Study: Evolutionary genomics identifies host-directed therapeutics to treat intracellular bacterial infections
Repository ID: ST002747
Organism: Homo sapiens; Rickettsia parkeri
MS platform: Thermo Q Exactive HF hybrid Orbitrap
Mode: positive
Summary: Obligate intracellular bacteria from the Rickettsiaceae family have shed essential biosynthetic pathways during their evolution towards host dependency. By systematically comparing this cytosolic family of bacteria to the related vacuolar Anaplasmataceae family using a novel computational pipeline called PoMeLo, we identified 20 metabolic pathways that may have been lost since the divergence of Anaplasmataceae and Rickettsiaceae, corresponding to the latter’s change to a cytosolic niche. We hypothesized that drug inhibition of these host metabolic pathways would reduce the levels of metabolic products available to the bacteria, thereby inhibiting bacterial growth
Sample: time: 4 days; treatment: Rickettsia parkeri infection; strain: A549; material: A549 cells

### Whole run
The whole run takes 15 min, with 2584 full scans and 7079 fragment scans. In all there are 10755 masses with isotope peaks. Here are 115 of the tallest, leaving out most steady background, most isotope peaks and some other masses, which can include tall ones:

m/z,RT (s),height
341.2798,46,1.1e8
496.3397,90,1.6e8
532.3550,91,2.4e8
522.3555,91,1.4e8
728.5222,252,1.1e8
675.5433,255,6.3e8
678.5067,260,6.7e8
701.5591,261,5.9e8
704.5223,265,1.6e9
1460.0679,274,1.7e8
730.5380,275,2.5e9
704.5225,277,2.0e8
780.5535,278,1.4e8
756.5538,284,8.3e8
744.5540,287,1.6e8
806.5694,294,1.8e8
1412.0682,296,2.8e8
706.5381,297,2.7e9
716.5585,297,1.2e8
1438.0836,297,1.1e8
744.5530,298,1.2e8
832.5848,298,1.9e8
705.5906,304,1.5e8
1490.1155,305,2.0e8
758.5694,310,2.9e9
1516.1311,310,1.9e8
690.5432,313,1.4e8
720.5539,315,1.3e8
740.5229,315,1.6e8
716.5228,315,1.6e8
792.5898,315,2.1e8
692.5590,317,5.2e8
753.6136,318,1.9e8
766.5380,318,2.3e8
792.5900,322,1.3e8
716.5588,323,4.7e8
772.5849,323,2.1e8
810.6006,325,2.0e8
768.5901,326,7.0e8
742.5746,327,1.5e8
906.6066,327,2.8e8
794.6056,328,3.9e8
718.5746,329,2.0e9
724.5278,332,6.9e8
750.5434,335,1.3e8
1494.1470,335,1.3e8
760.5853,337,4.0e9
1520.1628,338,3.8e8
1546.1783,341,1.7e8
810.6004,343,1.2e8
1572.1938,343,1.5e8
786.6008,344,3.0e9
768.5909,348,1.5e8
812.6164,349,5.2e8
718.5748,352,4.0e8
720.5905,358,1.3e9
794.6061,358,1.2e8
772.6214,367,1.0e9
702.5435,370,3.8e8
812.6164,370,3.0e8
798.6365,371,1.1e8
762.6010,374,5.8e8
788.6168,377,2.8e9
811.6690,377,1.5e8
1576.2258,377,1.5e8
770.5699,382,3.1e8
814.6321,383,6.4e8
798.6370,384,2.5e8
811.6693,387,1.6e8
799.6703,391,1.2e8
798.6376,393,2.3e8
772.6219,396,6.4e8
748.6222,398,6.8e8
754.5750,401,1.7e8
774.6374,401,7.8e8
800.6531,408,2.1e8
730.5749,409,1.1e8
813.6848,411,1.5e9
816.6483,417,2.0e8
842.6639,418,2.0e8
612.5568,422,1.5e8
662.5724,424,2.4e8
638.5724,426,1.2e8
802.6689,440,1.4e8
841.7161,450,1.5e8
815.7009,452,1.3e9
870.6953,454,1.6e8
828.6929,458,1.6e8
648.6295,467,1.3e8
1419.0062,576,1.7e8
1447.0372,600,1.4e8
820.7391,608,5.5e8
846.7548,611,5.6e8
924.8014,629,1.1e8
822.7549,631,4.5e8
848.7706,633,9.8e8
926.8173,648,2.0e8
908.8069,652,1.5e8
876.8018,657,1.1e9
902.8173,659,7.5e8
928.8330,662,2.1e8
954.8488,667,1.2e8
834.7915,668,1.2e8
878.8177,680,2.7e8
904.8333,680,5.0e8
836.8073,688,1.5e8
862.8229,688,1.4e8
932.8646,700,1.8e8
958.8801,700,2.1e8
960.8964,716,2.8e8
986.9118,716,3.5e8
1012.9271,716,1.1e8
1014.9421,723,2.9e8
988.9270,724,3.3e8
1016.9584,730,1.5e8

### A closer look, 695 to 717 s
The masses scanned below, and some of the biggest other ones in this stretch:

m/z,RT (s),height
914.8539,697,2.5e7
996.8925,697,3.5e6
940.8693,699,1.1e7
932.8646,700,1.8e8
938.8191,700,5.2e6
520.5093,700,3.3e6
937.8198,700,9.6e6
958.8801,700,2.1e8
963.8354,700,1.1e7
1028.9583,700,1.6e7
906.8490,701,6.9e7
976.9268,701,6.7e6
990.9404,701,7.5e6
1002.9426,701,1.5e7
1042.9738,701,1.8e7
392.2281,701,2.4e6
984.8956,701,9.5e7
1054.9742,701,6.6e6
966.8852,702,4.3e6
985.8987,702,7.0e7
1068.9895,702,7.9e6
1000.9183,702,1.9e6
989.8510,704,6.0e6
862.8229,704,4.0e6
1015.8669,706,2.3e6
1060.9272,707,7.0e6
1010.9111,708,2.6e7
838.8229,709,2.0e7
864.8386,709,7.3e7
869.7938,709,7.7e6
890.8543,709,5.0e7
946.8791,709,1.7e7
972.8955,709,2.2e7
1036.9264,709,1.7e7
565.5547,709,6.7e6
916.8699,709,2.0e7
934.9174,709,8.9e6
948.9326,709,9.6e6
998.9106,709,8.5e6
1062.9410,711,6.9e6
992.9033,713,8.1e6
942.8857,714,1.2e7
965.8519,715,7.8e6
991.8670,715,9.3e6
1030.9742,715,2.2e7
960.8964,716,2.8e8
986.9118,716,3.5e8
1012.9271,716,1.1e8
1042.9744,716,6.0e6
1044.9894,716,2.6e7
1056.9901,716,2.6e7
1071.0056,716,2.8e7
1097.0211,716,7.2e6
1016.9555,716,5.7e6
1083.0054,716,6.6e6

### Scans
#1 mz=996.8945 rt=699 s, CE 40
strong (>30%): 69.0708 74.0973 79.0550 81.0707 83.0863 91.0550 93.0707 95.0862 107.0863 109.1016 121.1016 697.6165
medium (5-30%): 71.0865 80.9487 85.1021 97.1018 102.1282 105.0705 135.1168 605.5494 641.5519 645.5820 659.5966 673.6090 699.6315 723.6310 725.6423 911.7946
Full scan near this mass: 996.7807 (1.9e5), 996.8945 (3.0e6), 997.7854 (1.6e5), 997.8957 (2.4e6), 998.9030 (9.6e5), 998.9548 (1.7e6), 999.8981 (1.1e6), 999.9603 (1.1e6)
Tentative composition C64H118NO6+. Estimated probability 0.74.
Fragment ions: m/z 723.6310 C48H83O4+ | m/z 699.6315 C46H83O4+ | m/z 697.6165 C46H81O4+ | m/z 135.1168 C10H15+ | m/z 121.1016 C9H13+ | m/z 109.1016 C8H13+ | m/z 107.0863 C8H11+ | m/z 105.0705 C8H9+ | m/z 97.1018 C7H13+ | m/z 95.0862 C7H11+ | m/z 93.0707 C7H9+ | m/z 91.0550 C7H7+ | m/z 85.1021 C6H13+ | m/z 83.0863 C6H11+ | m/z 81.0707 C6H9+ | m/z 79.0550 C6H7+ | m/z 71.0865 C5H11+ | m/z 69.0708 C5H9+

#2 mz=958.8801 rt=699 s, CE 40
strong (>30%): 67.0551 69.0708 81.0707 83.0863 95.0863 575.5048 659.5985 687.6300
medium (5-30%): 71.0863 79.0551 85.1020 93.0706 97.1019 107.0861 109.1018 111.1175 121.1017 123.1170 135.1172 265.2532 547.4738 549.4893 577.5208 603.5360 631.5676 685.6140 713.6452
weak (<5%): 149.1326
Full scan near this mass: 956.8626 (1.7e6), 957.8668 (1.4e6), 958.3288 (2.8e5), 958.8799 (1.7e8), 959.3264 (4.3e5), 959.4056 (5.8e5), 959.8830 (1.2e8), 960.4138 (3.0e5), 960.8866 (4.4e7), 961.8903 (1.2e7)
Lipid: TG 58:3 (C61H112O6, [M+NH4]+). Only the total of carbons and double bonds is known.
Fragment ions: m/z 577.5208 C37H69O4+ | m/z 547.4738 C35H63O4+ | m/z 149.1326 C11H17+ | m/z 135.1172 C10H15+ | m/z 123.1170 C9H15+ | m/z 121.1017 C9H13+ | m/z 111.1175 C8H15+ | m/z 109.1018 C8H13+ | m/z 107.0861 C8H11+ | m/z 97.1019 C7H13+ | m/z 95.0863 C7H11+ | m/z 93.0706 C7H9+ | m/z 85.1020 C6H13+ | m/z 83.0863 C6H11+ | m/z 81.0707 C6H9+ | m/z 79.0551 C6H7+ | m/z 71.0863 C5H11+ | m/z 69.0708 C5H9+ | m/z 67.0551 C5H7+

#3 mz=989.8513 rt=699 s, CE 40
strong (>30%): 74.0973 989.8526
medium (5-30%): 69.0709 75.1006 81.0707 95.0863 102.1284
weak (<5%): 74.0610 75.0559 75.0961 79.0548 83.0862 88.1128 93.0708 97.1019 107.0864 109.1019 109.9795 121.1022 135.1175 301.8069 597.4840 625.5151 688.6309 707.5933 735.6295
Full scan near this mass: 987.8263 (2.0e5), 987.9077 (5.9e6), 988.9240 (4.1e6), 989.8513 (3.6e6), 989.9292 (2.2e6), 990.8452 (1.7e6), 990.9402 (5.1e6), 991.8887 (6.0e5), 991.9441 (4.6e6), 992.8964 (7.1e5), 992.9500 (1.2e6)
Tentative composition C63H114NaO6+. Some main peaks are unassigned, so the spectrum may be mixed.

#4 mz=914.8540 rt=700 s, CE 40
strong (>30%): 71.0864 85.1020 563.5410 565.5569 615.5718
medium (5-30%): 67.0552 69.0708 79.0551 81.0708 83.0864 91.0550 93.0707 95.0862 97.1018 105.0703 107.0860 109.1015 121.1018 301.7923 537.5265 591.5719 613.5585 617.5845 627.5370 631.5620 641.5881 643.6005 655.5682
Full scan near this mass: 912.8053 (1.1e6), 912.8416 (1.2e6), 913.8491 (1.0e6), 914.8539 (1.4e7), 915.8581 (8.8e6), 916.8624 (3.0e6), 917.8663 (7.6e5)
Ion C59H112NO5+, likely [M+NH4]+ of C59H108O5; structure open. Estimated probability 0.87.
Fragment ions: m/z 613.5585 C41H73O3+ | m/z 537.5265 C35H69O3+ | m/z 121.1018 C9H13+ | m/z 109.1015 C8H13+ | m/z 107.0860 C8H11+ | m/z 105.0703 C8H9+ | m/z 97.1018 C7H13+ | m/z 95.0862 C7H11+ | m/z 93.0707 C7H9+ | m/z 91.0550 C7H7+ | m/z 85.1020 C6H13+ | m/z 83.0864 C6H11+ | m/z 81.0708 C6H9+ | m/z 79.0551 C6H7+ | m/z 71.0864 C5H11+ | m/z 69.0708 C5H9+ | m/z 67.0552 C5H7+

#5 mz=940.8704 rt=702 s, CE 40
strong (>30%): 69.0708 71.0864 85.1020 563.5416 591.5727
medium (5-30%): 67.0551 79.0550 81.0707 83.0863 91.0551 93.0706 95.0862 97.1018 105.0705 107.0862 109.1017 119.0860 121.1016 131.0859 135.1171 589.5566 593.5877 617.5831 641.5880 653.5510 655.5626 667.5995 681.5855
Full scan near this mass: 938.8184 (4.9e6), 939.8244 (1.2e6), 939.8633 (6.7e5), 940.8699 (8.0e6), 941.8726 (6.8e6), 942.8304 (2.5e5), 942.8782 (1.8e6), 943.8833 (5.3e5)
Tentative composition C61H114NO5+.
Fragment ions: m/z 563.5416 C37H71O3+ | m/z 135.1171 C10H15+ | m/z 131.0859 C10H11+ | m/z 121.1016 C9H13+ | m/z 119.0860 C9H11+ | m/z 109.1017 C8H13+ | m/z 107.0862 C8H11+ | m/z 105.0705 C8H9+ | m/z 97.1018 C7H13+ | m/z 95.0862 C7H11+ | m/z 93.0706 C7H9+ | m/z 91.0551 C7H7+ | m/z 85.1020 C6H13+ | m/z 83.0863 C6H11+ | m/z 81.0707 C6H9+ | m/z 79.0550 C6H7+ | m/z 71.0864 C5H11+ | m/z 69.0708 C5H9+ | m/z 67.0551 C5H7+

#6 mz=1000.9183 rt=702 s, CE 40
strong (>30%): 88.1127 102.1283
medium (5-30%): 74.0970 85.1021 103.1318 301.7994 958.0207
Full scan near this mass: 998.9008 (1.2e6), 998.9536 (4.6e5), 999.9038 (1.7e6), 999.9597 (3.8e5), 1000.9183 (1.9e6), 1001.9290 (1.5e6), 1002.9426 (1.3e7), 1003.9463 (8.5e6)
Tentative composition C64H120NO6+. The selected precursor is its M+2 isotope peak. Estimated probability 0.68.

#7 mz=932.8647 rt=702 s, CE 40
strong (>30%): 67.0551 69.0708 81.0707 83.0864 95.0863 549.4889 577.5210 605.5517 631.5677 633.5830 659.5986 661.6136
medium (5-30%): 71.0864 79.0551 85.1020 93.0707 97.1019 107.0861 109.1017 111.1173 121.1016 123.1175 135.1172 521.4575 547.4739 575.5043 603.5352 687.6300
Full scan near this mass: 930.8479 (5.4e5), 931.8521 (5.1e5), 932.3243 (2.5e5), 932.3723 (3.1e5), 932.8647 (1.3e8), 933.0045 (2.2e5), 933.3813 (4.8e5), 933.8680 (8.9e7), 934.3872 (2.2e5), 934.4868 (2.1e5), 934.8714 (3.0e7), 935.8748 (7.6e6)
[M+NH4]+ of TG 56:2, C59H110O6 (rule-based lipid annotation). Only the total of carbons and double bonds is known.
Fragment ions: m/z 577.5210 C37H69O4+ | m/z 547.4739 C35H63O4+ | m/z 135.1172 C10H15+ | m/z 123.1175 C9H15+ | m/z 121.1016 C9H13+ | m/z 111.1173 C8H15+ | m/z 109.1017 C8H13+ | m/z 107.0861 C8H11+ | m/z 97.1019 C7H13+ | m/z 95.0863 C7H11+ | m/z 93.0707 C7H9+ | m/z 85.1020 C6H13+ | m/z 83.0864 C6H11+ | m/z 81.0707 C6H9+ | m/z 79.0551 C6H7+ | m/z 71.0864 C5H11+ | m/z 69.0708 C5H9+ | m/z 67.0551 C5H7+

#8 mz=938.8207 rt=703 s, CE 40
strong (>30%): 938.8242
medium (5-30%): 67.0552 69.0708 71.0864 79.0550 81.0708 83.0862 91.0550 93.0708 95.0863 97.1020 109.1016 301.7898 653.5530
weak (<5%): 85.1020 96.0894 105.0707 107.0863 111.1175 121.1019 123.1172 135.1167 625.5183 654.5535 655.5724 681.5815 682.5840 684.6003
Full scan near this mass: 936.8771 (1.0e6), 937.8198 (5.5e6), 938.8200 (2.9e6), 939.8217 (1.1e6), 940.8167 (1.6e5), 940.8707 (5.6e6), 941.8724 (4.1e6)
Ion C60H108NO6+, likely [M+NH4]+ of C60H104O6; structure open. This scan alone may not settle the call. Estimated probability 0.81.
Fragment ions: m/z 938.8242 C60H108NO6+ (precursor) | m/z 653.5530 C43H73O4+ | m/z 135.1167 C10H15+ | m/z 123.1172 C9H15+ | m/z 121.1019 C9H13+ | m/z 111.1175 C8H15+ | m/z 109.1016 C8H13+ | m/z 107.0863 C8H11+ | m/z 105.0707 C8H9+ | m/z 97.1020 C7H13+ | m/z 95.0863 C7H11+ | m/z 93.0708 C7H9+ | m/z 91.0550 C7H7+ | m/z 85.1020 C6H13+ | m/z 83.0862 C6H11+ | m/z 81.0708 C6H9+ | m/z 79.0550 C6H7+ | m/z 71.0864 C5H11+ | m/z 69.0708 C5H9+ | m/z 67.0552 C5H7+

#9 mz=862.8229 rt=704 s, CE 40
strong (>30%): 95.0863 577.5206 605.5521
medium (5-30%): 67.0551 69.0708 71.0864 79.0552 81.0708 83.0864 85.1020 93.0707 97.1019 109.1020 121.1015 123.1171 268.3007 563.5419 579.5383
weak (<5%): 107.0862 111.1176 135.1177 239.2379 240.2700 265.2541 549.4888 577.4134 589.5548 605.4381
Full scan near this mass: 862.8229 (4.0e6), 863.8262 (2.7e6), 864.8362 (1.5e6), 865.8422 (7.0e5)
Tentative composition C55H108NO5+. Estimated probability 0.88.
Fragment ions: m/z 579.5383 C37H71O4+ | m/z 563.5419 C37H71O3+ | m/z 268.3007 C18H38N+ | m/z 135.1177 C10H15+ | m/z 123.1171 C9H15+ | m/z 121.1015 C9H13+ | m/z 109.1020 C8H13+ | m/z 97.1019 C7H13+ | m/z 95.0863 C7H11+ | m/z 93.0707 C7H9+ | m/z 85.1020 C6H13+ | m/z 83.0864 C6H11+ | m/z 81.0708 C6H9+ | m/z 79.0552 C6H7+ | m/z 71.0864 C5H11+ | m/z 69.0708 C5H9+ | m/z 67.0551 C5H7+

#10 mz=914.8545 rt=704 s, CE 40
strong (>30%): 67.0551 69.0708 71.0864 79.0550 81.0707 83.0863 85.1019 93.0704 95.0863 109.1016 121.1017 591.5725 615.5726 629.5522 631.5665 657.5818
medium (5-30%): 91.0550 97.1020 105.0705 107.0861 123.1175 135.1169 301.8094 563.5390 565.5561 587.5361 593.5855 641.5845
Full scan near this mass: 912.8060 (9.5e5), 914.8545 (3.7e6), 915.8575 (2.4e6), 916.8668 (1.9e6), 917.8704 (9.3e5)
Tentative composition C59H112NO5+.
Fragment ions: m/z 629.5522 C41H73O4+ | m/z 135.1169 C10H15+ | m/z 123.1175 C9H15+ | m/z 121.1017 C9H13+ | m/z 109.1016 C8H13+ | m/z 107.0861 C8H11+ | m/z 105.0705 C8H9+ | m/z 97.1020 C7H13+ | m/z 95.0863 C7H11+ | m/z 93.0704 C7H9+ | m/z 91.0550 C7H7+ | m/z 85.1019 C6H13+ | m/z 83.0863 C6H11+ | m/z 81.0707 C6H9+ | m/z 79.0550 C6H7+ | m/z 71.0864 C5H11+ | m/z 69.0708 C5H9+ | m/z 67.0551 C5H7+

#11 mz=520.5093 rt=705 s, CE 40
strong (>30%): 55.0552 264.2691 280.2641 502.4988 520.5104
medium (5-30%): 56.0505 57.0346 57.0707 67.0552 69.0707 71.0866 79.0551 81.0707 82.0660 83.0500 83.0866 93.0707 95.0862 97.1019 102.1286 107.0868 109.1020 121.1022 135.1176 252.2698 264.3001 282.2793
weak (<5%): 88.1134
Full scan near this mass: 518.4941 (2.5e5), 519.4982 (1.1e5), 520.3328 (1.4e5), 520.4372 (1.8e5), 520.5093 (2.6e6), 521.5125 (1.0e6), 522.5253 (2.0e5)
Composition C34H66NO2+; not identified further. Estimated probability 0.99.
Fragment ions: m/z 520.5104 C34H66NO2+ (precursor) | m/z 252.2698 C17H34N+ | m/z 135.1176 C10H15+ | m/z 121.1022 C9H13+ | m/z 109.1020 C8H13+ | m/z 107.0868 C8H11+ | m/z 102.1286 C6H16N+ | m/z 97.1019 C7H13+ | m/z 95.0862 C7H11+ | m/z 93.0707 C7H9+ | m/z 88.1134 C5H14N+ | m/z 83.0866 C6H11+ | m/z 83.0500 C5H7O+ | m/z 82.0660 C5H8N+ | m/z 81.0707 C6H9+ | m/z 79.0551 C6H7+ | m/z 71.0866 C5H11+ | m/z 69.0707 C5H9+ | m/z 67.0552 C5H7+ | m/z 57.0707 C4H9+ | m/z 57.0346 C3H5O+ | m/z 56.0505 C3H6N+ | m/z 55.0552 C4H7+

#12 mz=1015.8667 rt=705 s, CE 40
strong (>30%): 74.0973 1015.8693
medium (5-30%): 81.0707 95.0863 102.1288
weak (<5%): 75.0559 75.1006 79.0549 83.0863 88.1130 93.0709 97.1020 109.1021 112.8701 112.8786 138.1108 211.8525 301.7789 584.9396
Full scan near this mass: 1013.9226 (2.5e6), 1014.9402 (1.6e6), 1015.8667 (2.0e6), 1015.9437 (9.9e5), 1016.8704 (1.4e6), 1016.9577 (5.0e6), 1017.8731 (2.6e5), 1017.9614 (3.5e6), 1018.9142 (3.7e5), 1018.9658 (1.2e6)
Composition C65H116NaO6+; not identified further. This ion alone may not settle the call.

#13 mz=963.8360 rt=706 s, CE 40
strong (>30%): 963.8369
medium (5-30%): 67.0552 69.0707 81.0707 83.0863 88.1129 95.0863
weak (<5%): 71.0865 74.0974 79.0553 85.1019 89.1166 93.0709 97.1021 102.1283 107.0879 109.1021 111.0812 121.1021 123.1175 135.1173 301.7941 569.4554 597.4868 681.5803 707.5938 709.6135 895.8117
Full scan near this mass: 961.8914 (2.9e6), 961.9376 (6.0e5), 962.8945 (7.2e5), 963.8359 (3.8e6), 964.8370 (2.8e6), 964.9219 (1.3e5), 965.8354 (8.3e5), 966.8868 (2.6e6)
Appears at about the same time as scan 2, and the two masses fit one molecule, C61H112O6, as [M+NH4]+ there and [M+Na]+ here. So this ion is probably C61H112NaO6+.
Fragment ions: m/z 963.8369 C61H112NaO6+ (precursor) | m/z 895.8117 C57H108NaO5+ (loss of C4H4O) | m/z 709.6135 C45H82NaO4+ | m/z 135.1173 C10H15+ | m/z 123.1175 C9H15+ | m/z 121.1021 C9H13+ | m/z 111.0812 C7H11O+ | m/z 109.1021 C8H13+ | m/z 97.1021 C7H13+ | m/z 95.0863 C7H11+ | m/z 93.0709 C7H9+ | m/z 85.1019 C6H13+ | m/z 83.0863 C6H11+ | m/z 81.0707 C6H9+ | m/z 79.0553 C6H7+ | m/z 71.0865 C5H11+ | m/z 69.0707 C5H9+ | m/z 67.0552 C5H7+

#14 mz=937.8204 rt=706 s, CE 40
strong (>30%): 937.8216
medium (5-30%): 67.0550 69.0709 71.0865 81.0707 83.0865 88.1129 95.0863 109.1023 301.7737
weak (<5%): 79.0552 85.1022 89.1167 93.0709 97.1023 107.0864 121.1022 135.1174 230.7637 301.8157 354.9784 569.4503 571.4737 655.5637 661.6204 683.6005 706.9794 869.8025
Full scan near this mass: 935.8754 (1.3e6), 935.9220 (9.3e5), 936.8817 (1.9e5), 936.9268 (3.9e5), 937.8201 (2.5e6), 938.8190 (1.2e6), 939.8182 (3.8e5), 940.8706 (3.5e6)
Comes out with scan 7, and the two masses fit one molecule, C59H110O6, as [M+NH4]+ there and [M+Na]+ here. The ion is then C59H110NaO6+.
Fragment ions: m/z 937.8216 C59H110NaO6+ (precursor) | m/z 869.8025 C57H105O5+ (loss of C2H5NaO) | m/z 571.4737 C35H64NaO4+ | m/z 135.1174 C10H15+ | m/z 121.1022 C9H13+ | m/z 109.1023 C8H13+ | m/z 107.0864 C8H11+ | m/z 97.1023 C7H13+ | m/z 95.0863 C7H11+ | m/z 93.0709 C7H9+ | m/z 85.1022 C6H13+ | m/z 83.0865 C6H11+ | m/z 81.0707 C6H9+ | m/z 79.0552 C6H7+ | m/z 71.0865 C5H11+ | m/z 69.0709 C5H9+ | m/z 67.0550 C5H7+

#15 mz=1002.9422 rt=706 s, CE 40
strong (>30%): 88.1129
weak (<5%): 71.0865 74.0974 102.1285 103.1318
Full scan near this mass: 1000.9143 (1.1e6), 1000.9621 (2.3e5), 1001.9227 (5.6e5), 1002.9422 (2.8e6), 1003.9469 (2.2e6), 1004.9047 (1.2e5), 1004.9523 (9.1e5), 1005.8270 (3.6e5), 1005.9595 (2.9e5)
Tentative composition C64H124NO6+. Estimated probability 0.83.

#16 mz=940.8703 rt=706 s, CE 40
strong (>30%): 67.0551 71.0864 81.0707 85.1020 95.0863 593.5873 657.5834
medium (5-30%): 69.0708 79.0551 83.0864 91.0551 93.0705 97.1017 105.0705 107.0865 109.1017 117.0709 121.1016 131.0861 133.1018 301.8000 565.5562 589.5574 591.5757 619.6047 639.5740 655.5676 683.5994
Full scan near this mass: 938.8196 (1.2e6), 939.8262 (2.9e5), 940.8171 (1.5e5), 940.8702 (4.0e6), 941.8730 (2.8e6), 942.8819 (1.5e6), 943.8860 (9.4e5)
By mass alone: 133.1018 C10H13+, 131.0861 C10H11+, 121.1016 C9H13+, 117.0709 C9H9+, 109.1017 C8H13+, 107.0865 C8H11+, 105.0705 C8H9+, 97.1017 C7H13+, 95.0863 C7H11+, 93.0705 C7H9+, 91.0551 C7H7+, 85.1020 C6H13+, 83.0864 C6H11+, 81.0707 C6H9+, 79.0551 C6H7+, 71.0864 C5H11+, 69.0708 C5H9+, 67.0551 C5H7+.

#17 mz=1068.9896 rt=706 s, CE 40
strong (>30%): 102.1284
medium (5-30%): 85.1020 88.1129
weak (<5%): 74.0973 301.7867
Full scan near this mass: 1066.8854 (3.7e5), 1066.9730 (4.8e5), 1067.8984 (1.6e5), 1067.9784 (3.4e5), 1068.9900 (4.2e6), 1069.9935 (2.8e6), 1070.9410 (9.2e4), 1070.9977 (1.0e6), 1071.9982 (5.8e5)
Tentative composition C69H130NO6+. This scan alone may not settle the call. Estimated probability 0.71.
Fragment ions: m/z 85.1020 C6H13+

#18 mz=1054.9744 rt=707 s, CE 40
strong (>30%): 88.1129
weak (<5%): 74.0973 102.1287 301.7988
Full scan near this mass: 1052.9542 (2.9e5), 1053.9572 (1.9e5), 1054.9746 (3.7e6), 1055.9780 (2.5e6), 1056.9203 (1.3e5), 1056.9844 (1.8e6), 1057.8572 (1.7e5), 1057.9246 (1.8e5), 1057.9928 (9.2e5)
Tentative composition C68H128NO6+. This scan alone may not settle the call. Estimated probability 0.70.

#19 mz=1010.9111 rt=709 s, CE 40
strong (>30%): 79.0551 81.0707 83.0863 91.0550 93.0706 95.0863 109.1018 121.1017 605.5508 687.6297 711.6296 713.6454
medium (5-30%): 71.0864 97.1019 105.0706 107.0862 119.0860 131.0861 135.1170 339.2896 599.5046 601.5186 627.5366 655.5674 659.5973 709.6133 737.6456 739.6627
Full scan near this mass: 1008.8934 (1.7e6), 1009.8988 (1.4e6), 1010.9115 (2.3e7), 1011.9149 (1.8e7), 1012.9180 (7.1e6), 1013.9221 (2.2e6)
triacylglycerol; TG 62:5; C65H116O6; [M+NH4]+. Only the total of carbons and double bonds is known.
Fragment ions: m/z 739.6627 C49H87O4+ | m/z 135.1170 C10H15+ | m/z 131.0861 C10H11+ | m/z 121.1017 C9H13+ | m/z 119.0860 C9H11+ | m/z 109.1018 C8H13+ | m/z 107.0862 C8H11+ | m/z 105.0706 C8H9+ | m/z 97.1019 C7H13+ | m/z 95.0863 C7H11+ | m/z 93.0706 C7H9+ | m/z 91.0550 C7H7+ | m/z 83.0863 C6H11+ | m/z 81.0707 C6H9+ | m/z 79.0551 C6H7+ | m/z 71.0864 C5H11+

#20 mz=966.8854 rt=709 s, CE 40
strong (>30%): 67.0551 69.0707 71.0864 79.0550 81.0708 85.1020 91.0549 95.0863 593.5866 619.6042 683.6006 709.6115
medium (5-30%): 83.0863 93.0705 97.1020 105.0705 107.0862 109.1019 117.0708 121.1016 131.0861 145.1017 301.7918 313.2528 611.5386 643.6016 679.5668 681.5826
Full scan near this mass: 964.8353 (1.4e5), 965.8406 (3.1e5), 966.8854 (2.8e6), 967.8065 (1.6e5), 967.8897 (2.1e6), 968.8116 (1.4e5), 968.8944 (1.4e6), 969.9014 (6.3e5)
Tentative composition C63H116NO5+. This ion alone may not settle the call. Estimated probability 0.89.
Fragment ions: m/z 683.6006 C45H79O4+ | m/z 619.6042 C41H79O3+ | m/z 145.1017 C11H13+ | m/z 131.0861 C10H11+ | m/z 121.1016 C9H13+ | m/z 117.0708 C9H9+ | m/z 109.1019 C8H13+ | m/z 107.0862 C8H11+ | m/z 105.0705 C8H9+ | m/z 97.1020 C7H13+ | m/z 95.0863 C7H11+ | m/z 93.0705 C7H9+ | m/z 91.0549 C7H7+ | m/z 85.1020 C6H13+ | m/z 83.0863 C6H11+ | m/z 81.0708 C6H9+ | m/z 79.0550 C6H7+ | m/z 71.0864 C5H11+ | m/z 69.0707 C5H9+ | m/z 67.0551 C5H7+

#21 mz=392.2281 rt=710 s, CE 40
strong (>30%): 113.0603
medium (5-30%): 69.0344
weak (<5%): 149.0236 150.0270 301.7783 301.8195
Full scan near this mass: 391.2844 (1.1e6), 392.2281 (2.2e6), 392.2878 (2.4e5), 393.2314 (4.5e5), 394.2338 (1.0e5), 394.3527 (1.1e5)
[M+NH4]+ of C18H30O8; best candidate, uncertain: C=C(C)C(=O)OCCOCCOCCOCCOCCOC(=O)C(=C)C. Estimated probability 0.68.
Fragment ions: m/z 149.0236 C8H5O3+ | m/z 113.0603 C6H9O2+ | m/z 69.0344 C4H5O+
Ranked candidates for C18H30O8 [M+NH4]+: C=C(C)C(=O)OCCOCCOCCOCCOCCOC(=O)C(=C)C, p=68% | other, p=32%

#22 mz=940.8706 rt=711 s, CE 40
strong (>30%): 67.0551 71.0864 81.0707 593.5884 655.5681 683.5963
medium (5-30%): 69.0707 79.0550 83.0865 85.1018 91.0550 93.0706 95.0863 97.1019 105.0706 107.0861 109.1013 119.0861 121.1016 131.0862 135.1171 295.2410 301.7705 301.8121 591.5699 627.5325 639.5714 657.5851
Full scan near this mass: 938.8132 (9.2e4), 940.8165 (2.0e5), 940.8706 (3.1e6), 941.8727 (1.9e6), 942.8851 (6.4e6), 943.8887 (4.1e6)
By mass alone: 131.0862 C10H11+, 121.1016 C9H13+, 119.0861 C9H11+, 109.1013 C8H13+, 107.0861 C8H11+, 105.0706 C8H9+, 97.1019 C7H13+, 95.0863 C7H11+, 93.0706 C7H9+, 91.0550 C7H7+, 85.1018 C6H13+, 83.0865 C6H11+, 81.0707 C6H9+, 79.0550 C6H7+, 71.0864 C5H11+, 69.0707 C5H9+, 67.0551 C5H7+.

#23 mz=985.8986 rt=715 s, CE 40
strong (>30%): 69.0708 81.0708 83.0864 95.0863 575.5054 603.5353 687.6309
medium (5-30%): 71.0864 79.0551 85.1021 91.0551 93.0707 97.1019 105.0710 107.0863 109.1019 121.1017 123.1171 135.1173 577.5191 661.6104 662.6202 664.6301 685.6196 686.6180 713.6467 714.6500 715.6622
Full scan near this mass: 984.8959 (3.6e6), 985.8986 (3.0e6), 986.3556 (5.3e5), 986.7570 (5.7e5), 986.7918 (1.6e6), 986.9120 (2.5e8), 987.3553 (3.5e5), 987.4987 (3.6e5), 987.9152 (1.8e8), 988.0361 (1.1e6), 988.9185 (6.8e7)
Tentative composition C63H118NO6+.

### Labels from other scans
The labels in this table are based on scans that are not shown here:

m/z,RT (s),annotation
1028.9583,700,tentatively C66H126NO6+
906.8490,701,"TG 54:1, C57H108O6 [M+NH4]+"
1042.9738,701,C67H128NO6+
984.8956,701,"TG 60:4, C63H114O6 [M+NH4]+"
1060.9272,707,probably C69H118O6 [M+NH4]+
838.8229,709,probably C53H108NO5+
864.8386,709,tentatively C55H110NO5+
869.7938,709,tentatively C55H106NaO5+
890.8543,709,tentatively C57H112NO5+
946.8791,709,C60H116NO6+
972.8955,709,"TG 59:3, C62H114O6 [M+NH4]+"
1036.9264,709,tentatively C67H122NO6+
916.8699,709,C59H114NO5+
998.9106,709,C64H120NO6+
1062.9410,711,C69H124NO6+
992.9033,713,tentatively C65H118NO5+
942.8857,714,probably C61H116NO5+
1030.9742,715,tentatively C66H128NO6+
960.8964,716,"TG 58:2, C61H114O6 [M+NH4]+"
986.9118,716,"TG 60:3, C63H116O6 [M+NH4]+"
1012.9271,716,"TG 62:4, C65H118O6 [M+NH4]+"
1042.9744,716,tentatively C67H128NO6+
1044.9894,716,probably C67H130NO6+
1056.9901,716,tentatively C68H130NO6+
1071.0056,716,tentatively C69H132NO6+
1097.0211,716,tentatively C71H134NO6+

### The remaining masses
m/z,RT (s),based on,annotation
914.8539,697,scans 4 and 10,probably C59H108O5 [M+NH4]+
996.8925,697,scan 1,tentatively C64H118NO6+
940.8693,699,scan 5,tentatively C61H114NO5+
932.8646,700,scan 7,"TG 56:2, C59H110O6 [M+NH4]+"
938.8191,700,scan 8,probably C60H104O6 [M+NH4]+
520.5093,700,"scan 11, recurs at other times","C34H66NO2+ (perhaps background, or a peak's tail)"
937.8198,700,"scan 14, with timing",probably [M+Na]+ of the molecule that gives 932.8646 (TG 56:2)
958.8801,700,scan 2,"TG 58:3, C61H112O6 [M+NH4]+"
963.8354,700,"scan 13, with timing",probably [M+Na]+ of the molecule that gives 958.8801 (TG 58:3)
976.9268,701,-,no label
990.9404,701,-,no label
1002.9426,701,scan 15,tentatively C64H124NO6+
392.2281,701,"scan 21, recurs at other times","tentatively C=C(C)C(=O)OCCOCCOCCOCCOCCOC(=O)C(=C)C, C18H30O8 [M+NH4]+, usually a lab contaminant (perhaps background, or a peak's tail)"
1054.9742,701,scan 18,tentatively C68H128NO6+
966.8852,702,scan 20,tentatively C63H116NO5+
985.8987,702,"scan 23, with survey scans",probably an isotope peak of 984.8956
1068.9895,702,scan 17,tentatively C69H130NO6+
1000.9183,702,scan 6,perhaps an isotope peak of C64H120NO6+
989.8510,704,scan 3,tentatively C63H114NaO6+ (the spectrum may be mixed)
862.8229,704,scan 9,tentatively C55H108NO5+
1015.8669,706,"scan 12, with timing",probably [M+Na]+ of the molecule that gives 1010.9111 (TG 62:5)
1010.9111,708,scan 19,"TG 62:5, C65H116O6 [M+NH4]+"
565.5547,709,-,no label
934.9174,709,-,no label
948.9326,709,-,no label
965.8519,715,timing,probably [M+Na]+ of the molecule that gives 960.8964 (TG 58:2)
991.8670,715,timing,probably [M+Na]+ of the molecule that gives 986.9118 (TG 60:3)
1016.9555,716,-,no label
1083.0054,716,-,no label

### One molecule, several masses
- At 700 s, 2 masses probably come from one molecule, TG 56:2 (C59H110O6): 932.8646 [M+NH4]+ and 937.8198 [M+Na]+.
- At 700 s, 2 masses probably come from one molecule, TG 58:3 (C61H112O6): 958.8801 [M+NH4]+ and 963.8354 [M+Na]+.
- At 708 s, 2 masses probably come from one molecule, TG 62:5 (C65H116O6): 1010.9111 [M+NH4]+ and 1015.8669 [M+Na]+.
- At 716 s, 2 masses probably come from one molecule, TG 60:3 (C63H116O6): 986.9118 [M+NH4]+ and 991.8670 [M+Na]+.
- At 716 s, 2 masses probably come from one molecule, TG 58:2 (C61H114O6): 960.8964 [M+NH4]+ and 965.8519 [M+Na]+.